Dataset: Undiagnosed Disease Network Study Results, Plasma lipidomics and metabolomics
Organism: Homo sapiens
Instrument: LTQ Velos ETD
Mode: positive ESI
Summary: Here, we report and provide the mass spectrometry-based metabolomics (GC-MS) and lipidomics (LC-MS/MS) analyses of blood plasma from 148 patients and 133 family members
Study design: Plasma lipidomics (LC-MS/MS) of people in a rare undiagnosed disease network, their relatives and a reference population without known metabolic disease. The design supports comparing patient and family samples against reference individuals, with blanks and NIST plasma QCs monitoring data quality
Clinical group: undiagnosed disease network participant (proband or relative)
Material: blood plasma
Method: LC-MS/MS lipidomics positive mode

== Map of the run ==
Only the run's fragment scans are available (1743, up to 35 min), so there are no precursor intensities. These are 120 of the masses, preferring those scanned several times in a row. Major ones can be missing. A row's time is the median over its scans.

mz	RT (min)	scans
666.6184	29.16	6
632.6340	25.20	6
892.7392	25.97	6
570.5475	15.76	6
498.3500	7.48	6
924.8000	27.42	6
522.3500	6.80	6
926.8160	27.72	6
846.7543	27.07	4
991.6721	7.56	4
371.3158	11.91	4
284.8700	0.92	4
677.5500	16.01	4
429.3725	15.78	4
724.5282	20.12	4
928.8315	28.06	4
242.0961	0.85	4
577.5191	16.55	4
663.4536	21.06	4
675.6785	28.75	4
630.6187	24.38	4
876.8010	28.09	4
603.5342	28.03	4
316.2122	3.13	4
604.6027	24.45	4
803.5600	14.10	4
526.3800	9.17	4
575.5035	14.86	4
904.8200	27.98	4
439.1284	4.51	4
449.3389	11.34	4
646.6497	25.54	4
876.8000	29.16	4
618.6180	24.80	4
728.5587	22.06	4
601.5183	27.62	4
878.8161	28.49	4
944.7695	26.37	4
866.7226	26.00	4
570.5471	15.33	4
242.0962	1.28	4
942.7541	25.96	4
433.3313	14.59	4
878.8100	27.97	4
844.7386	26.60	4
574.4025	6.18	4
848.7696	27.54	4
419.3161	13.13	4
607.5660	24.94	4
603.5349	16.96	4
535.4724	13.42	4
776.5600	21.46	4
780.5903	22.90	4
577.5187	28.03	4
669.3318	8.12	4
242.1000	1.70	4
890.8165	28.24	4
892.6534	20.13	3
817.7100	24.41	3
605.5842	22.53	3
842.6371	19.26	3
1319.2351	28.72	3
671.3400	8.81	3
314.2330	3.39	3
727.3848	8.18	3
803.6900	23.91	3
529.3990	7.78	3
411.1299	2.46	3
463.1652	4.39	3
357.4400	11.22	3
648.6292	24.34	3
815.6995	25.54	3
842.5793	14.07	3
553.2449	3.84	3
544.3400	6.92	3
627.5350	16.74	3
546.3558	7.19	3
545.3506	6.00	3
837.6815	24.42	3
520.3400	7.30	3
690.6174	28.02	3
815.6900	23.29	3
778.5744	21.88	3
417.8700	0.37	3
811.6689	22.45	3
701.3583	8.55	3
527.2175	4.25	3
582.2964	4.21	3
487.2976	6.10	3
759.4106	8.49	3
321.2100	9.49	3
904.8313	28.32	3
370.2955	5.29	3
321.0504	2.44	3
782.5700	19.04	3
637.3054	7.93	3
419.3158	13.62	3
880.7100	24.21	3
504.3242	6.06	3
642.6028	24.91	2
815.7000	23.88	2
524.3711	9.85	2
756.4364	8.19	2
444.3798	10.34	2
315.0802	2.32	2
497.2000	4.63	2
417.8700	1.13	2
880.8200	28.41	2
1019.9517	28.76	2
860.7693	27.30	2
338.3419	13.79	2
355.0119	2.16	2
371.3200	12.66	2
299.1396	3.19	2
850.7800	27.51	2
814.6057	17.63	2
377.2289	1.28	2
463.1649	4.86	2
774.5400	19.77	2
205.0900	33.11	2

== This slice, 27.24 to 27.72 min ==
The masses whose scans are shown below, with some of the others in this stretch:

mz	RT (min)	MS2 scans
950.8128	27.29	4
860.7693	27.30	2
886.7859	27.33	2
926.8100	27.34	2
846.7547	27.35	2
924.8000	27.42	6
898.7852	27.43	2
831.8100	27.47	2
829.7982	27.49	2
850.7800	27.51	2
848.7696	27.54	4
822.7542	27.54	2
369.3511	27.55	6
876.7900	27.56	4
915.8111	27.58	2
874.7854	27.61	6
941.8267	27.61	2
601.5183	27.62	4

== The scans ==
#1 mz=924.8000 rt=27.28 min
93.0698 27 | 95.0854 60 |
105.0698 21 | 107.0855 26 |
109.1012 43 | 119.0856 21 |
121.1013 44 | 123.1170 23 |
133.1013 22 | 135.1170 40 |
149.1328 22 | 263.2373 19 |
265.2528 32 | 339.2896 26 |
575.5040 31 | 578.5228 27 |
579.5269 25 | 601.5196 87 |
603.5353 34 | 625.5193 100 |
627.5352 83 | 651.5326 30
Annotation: [M+NH4]+ of TG 56:6, C59H102O6 (rule-based lipid annotation).
Fragment ions: 93.0698: C7H9+; 95.0854: C7H11+; 105.0698: C8H9+; 107.0855: C8H11+; 109.1012: C8H13+; 119.0856: C9H11+; 121.1013: C9H13+; 123.1170: C9H15+; 133.1013: C10H13+; 135.1170: C10H15+; 149.1328: C11H17+; 263.2373: C18H31O+; 265.2528: C18H33O+; 339.2896: C21H39O3+; 575.5040: C37H67O4+; 601.5196: C39H69O4+; 603.5353: C39H71O4+; 625.5193: C41H69O4+; 627.5352: C41H71O4+; 651.5326: C43H71O4+

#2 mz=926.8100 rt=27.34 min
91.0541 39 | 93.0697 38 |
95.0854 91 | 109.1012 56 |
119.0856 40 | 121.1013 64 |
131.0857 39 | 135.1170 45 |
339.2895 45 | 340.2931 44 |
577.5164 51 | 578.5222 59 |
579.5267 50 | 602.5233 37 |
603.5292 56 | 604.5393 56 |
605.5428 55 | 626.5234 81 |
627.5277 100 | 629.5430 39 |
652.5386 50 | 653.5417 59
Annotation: The ion is C59H106NO6+. The selected precursor is its M+2 isotope peak.

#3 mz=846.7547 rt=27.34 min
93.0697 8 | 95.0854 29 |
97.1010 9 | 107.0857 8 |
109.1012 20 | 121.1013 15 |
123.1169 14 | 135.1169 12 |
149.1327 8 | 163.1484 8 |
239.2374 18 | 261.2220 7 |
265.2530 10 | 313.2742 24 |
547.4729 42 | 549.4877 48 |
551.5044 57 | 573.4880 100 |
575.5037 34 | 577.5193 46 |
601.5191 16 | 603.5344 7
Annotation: Lipid: TG 50:3 (C53H96O6, [M+NH4]+). Only the total of carbons and double bonds is known.
Fragment ions: 93.0697: C7H9+; 95.0854: C7H11+; 97.1010: C7H13+; 107.0857: C8H11+; 109.1012: C8H13+; 121.1013: C9H13+; 123.1169: C9H15+; 135.1169: C10H15+; 149.1327: C11H17+; 163.1484: C12H19+; 239.2374: C16H31O+; 261.2220: C18H29O+; 265.2530: C18H33O+; 313.2742: C19H37O3+; 547.4729: C35H63O4+; 549.4877: C35H65O4+; 551.5044: C35H67O4+; 573.4880: C37H65O4+; 575.5037: C37H67O4+; 577.5193: C37H69O4+; 601.5191: C39H69O4+; 603.5344: C39H71O4+

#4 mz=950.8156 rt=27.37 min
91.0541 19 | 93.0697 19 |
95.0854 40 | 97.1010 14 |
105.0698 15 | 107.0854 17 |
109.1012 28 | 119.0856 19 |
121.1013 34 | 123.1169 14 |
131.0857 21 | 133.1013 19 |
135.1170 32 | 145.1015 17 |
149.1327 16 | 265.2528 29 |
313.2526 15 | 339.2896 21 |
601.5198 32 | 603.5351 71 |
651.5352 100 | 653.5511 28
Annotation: Lipid: TG 58:7 (C61H104O6, [M+NH4]+). Sum composition; the individual chains are not resolved.
Fragment ions: 91.0541: C7H7+; 93.0697: C7H9+; 95.0854: C7H11+; 97.1010: C7H13+; 105.0698: C8H9+; 107.0854: C8H11+; 109.1012: C8H13+; 119.0856: C9H11+; 121.1013: C9H13+; 123.1169: C9H15+; 131.0857: C10H11+; 133.1013: C10H13+; 135.1170: C10H15+; 145.1015: C11H13+; 149.1327: C11H17+; 265.2528: C18H33O+; 313.2526: C22H33O+; 339.2896: C21H39O3+; 601.5198: C39H69O4+; 603.5351: C39H71O4+; 651.5352: C43H71O4+; 653.5511: C43H73O4+

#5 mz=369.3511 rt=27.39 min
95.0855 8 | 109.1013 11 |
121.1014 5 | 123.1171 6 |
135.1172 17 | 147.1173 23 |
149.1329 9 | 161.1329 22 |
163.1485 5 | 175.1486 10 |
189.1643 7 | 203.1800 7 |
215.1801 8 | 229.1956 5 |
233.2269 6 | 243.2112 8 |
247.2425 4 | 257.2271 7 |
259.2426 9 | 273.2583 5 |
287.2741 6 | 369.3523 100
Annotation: The ion is C27H45+. (p = 1.00). Likely class: Steroids and steroid derivatives.
Fragment ions: 95.0855: C7H11+; 109.1013: C8H13+; 121.1014: C9H13+; 123.1171: C9H15+; 135.1172: C10H15+; 147.1173: C11H15+; 149.1329: C11H17+; 161.1329: C12H17+; 163.1485: C12H19+; 175.1486: C13H19+ loss of C14H26; 189.1643: C14H21+ loss of C13H24; 203.1800: C15H23+ loss of C12H22; 215.1801: C16H23+ loss of C11H22; 229.1956: C17H25+ loss of C10H20; 233.2269: C17H29+ loss of C10H16; 243.2112: C18H27+ loss of C9H18; 247.2425: C18H31+ loss of C9H14; 257.2271: C19H29+ loss of C8H16; 259.2426: C19H31+ loss of C8H14; 273.2583: C20H33+ loss of C7H12; 287.2741: C21H35+ loss of C6H10; 369.3523: precursor

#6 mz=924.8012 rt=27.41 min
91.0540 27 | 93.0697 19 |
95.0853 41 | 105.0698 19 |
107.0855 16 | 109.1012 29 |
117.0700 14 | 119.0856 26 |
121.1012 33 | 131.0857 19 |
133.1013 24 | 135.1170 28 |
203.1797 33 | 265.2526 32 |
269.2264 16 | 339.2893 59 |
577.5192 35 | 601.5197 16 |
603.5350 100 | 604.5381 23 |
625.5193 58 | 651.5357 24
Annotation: [M+NH4]+ of TG 56:6, C59H102O6 (rule-based lipid annotation).
Fragment ions: 91.0540: C7H7+; 93.0697: C7H9+; 95.0853: C7H11+; 105.0698: C8H9+; 107.0855: C8H11+; 109.1012: C8H13+; 117.0700: C9H9+; 119.0856: C9H11+; 121.1012: C9H13+; 131.0857: C10H11+; 133.1013: C10H13+; 135.1170: C10H15+; 203.1797: C15H23+; 265.2526: C18H33O+; 269.2264: C20H29+; 339.2893: C21H39O3+; 577.5192: C37H69O4+; 601.5197: C39H69O4+; 603.5350: C39H71O4+; 625.5193: C41H69O4+; 651.5357: C43H71O4+

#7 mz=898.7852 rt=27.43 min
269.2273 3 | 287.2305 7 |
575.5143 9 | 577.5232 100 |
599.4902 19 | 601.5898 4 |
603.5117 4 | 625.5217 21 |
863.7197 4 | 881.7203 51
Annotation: The ion is C57H104NO6+. (p = 1.00).
Fragment ions: 577.5232: C40H67NO+•; 599.4902: C38H65NO4+•; 601.5898: C41H77O2+; 625.5217: C41H69O4+

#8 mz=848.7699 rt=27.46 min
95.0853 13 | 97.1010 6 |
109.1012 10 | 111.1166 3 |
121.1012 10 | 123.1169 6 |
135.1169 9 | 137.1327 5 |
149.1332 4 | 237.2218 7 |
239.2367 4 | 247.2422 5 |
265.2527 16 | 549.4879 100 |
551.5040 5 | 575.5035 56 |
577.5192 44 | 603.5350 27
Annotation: triacylglycerol; TG 50:2; C53H98O6; [M+NH4]+.
Fragment ions: 95.0853: C7H11+; 97.1010: C7H13+; 109.1012: C8H13+; 121.1012: C9H13+; 123.1169: C9H15+; 135.1169: C10H15+; 137.1327: C10H17+; 237.2218: C16H29O+; 239.2367: C16H31O+; 247.2422: C18H31+; 265.2527: C18H33O+; 549.4879: C35H65O4+; 551.5040: C35H67O4+; 575.5035: C37H67O4+; 577.5192: C37H69O4+; 603.5350: C39H71O4+

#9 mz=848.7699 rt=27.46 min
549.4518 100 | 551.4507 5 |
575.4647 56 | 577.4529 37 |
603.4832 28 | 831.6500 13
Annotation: Ion formula probably C53H102NO6+. A better scan would help confirm this. Much of the strong signal is not assigned to this ion.

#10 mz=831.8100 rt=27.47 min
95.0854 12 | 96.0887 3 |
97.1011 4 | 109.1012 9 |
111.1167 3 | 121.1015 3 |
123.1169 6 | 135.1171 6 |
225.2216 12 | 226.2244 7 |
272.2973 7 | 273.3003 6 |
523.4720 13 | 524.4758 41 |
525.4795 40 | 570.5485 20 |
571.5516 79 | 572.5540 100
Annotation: Low-mass fragments fit 135.1171 C10H15+, 123.1169 C9H15+, 109.1012 C8H13+, 95.0854 C7H11+.

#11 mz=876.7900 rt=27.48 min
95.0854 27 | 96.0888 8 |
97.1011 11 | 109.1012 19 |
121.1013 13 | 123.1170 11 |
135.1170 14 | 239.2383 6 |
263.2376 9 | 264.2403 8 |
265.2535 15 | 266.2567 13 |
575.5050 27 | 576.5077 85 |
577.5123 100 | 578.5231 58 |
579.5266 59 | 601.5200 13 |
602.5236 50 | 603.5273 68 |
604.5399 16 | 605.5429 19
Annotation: Ion formula probably C55H104NO6+. The selected precursor is its M+2 isotope peak.

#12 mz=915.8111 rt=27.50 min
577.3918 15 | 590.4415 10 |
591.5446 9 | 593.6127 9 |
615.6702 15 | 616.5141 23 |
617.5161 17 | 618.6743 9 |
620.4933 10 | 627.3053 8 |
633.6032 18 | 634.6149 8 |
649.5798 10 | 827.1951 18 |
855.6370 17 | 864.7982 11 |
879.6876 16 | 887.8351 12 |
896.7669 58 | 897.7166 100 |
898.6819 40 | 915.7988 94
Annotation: Ion formula probably C57H107N2O6+. Another ion of the same compound would help confirm this.

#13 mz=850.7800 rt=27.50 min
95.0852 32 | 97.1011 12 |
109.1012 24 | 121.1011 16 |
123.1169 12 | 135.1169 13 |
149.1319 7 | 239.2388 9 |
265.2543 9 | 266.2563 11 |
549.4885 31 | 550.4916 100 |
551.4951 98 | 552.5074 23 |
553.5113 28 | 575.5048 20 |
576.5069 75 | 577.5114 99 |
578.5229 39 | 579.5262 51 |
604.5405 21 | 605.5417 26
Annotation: Ion formula probably C53H102NO6+. The selected precursor is its M+2 isotope peak.

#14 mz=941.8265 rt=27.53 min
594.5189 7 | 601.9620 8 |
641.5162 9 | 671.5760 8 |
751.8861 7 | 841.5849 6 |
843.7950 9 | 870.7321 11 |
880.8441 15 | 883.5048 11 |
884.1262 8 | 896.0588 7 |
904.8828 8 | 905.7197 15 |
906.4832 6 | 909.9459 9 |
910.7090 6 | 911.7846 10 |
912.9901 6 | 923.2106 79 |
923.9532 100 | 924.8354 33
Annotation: Ion formula probably C59H109N2O6+. Another ion of the same compound would help confirm this.

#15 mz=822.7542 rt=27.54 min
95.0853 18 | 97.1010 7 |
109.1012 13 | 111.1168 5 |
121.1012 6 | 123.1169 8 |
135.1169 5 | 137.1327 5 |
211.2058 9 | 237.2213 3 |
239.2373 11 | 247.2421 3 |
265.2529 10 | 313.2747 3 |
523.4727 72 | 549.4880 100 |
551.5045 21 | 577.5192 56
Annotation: [M+NH4]+ of TG 48:1, C51H96O6 (rule-based lipid annotation).
Fragment ions: 95.0853: C7H11+; 97.1010: C7H13+; 109.1012: C8H13+; 111.1168: C8H15+; 121.1012: C9H13+; 123.1169: C9H15+; 135.1169: C10H15+; 137.1327: C10H17+; 211.2058: C14H27O+; 239.2373: C16H31O+; 265.2529: C18H33O+; 523.4727: C33H63O4+; 549.4880: C35H65O4+; 551.5045: C35H67O4+; 577.5192: C37H69O4+

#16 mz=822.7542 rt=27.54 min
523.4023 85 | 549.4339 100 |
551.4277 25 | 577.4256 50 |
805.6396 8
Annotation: Ion formula probably C51H100NO6+. Much of the strong signal is not assigned to this ion.

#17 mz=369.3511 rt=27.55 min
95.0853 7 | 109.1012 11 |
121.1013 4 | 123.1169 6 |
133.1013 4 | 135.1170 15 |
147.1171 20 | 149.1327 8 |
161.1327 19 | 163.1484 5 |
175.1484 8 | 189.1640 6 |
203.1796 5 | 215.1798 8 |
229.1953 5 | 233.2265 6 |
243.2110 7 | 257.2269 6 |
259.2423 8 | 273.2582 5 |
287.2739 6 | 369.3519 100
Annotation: The ion is C27H45+. (p = 1.00). Likely class: Steroids and steroid derivatives.
Fragment ions: 95.0853: C7H11+; 109.1012: C8H13+; 121.1013: C9H13+; 123.1169: C9H15+; 133.1013: C10H13+; 135.1170: C10H15+; 147.1171: C11H15+; 149.1327: C11H17+; 161.1327: C12H17+; 163.1484: C12H19+; 175.1484: C13H19+ loss of C14H26; 189.1640: C14H21+ loss of C13H24; 203.1796: C15H23+ loss of C12H22; 215.1798: C16H23+ loss of C11H22; 229.1953: C17H25+ loss of C10H20; 233.2265: C17H29+ loss of C10H16; 243.2110: C18H27+ loss of C9H18; 257.2269: C19H29+ loss of C8H16; 259.2423: C19H31+ loss of C8H14; 273.2582: C20H33+ loss of C7H12; 287.2739: C21H35+ loss of C6H10; 369.3519: precursor

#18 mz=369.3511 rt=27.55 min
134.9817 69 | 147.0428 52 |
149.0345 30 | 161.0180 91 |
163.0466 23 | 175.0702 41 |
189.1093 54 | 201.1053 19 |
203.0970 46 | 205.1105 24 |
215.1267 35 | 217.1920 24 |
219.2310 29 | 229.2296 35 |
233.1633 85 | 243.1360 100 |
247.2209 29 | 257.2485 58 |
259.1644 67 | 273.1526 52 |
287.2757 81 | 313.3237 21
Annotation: The ion is C27H45+. A better scan would help confirm this. Much of the strong signal is not assigned to this ion.

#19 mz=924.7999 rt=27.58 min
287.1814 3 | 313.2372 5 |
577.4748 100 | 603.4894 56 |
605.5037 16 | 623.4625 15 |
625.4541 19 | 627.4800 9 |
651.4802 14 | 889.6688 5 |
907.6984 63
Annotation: The ion is C59H106NO6+. A better scan would help confirm this.

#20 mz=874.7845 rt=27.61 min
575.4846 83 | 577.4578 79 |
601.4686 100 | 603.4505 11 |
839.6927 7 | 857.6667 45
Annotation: The ion is C55H104NO6+. A better scan would help confirm this. Much of the strong signal is not assigned to this ion.

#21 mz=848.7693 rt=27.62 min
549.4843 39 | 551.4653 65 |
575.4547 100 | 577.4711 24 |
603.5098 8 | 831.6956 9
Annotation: Ion formula probably C53H102NO6+.

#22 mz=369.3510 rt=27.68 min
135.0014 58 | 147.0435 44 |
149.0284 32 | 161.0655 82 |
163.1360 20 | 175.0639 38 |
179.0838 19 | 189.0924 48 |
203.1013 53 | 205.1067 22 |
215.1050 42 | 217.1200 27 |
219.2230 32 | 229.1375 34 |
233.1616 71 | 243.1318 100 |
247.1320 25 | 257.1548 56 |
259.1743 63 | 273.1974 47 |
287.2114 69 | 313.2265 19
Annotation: The ion is C27H45+. A better scan would help confirm this. Much of the strong signal is not assigned to this ion.

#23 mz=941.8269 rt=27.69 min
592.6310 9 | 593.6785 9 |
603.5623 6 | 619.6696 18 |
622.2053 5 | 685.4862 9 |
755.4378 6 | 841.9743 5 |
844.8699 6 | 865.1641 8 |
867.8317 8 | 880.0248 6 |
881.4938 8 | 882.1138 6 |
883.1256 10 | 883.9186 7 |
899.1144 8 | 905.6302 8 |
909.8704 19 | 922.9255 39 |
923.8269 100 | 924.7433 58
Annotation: Ion formula probably C59H109N2O6+. Another ion of the same compound would help confirm this.

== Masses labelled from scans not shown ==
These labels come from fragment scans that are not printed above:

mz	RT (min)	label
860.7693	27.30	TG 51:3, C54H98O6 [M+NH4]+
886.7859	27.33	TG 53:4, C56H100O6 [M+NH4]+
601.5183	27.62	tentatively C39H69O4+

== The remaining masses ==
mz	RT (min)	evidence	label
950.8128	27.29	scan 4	TG 58:7, C61H104O6 [M+NH4]+
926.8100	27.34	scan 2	perhaps an isotope peak of C59H106NO6+
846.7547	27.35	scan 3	TG 50:3, C53H96O6 [M+NH4]+
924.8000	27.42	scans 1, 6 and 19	TG 56:6, C59H102O6 [M+NH4]+
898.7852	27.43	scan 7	C57H104NO6+
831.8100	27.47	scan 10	unassigned
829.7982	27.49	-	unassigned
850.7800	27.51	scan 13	perhaps an isotope peak of C53H102NO6+
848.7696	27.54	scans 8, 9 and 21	TG 50:2, C53H98O6 [M+NH4]+
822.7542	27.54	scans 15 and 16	TG 48:1, C51H96O6 [M+NH4]+
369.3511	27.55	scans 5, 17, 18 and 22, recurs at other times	C27H45+ (perhaps background, or a peak's tail)
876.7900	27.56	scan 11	perhaps an isotope peak of C55H104NO6+
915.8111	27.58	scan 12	tentatively C57H107N2O6+
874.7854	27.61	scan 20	probably C55H104NO6+ (the spectrum may be mixed)
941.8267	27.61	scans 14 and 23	tentatively C59H109N2O6+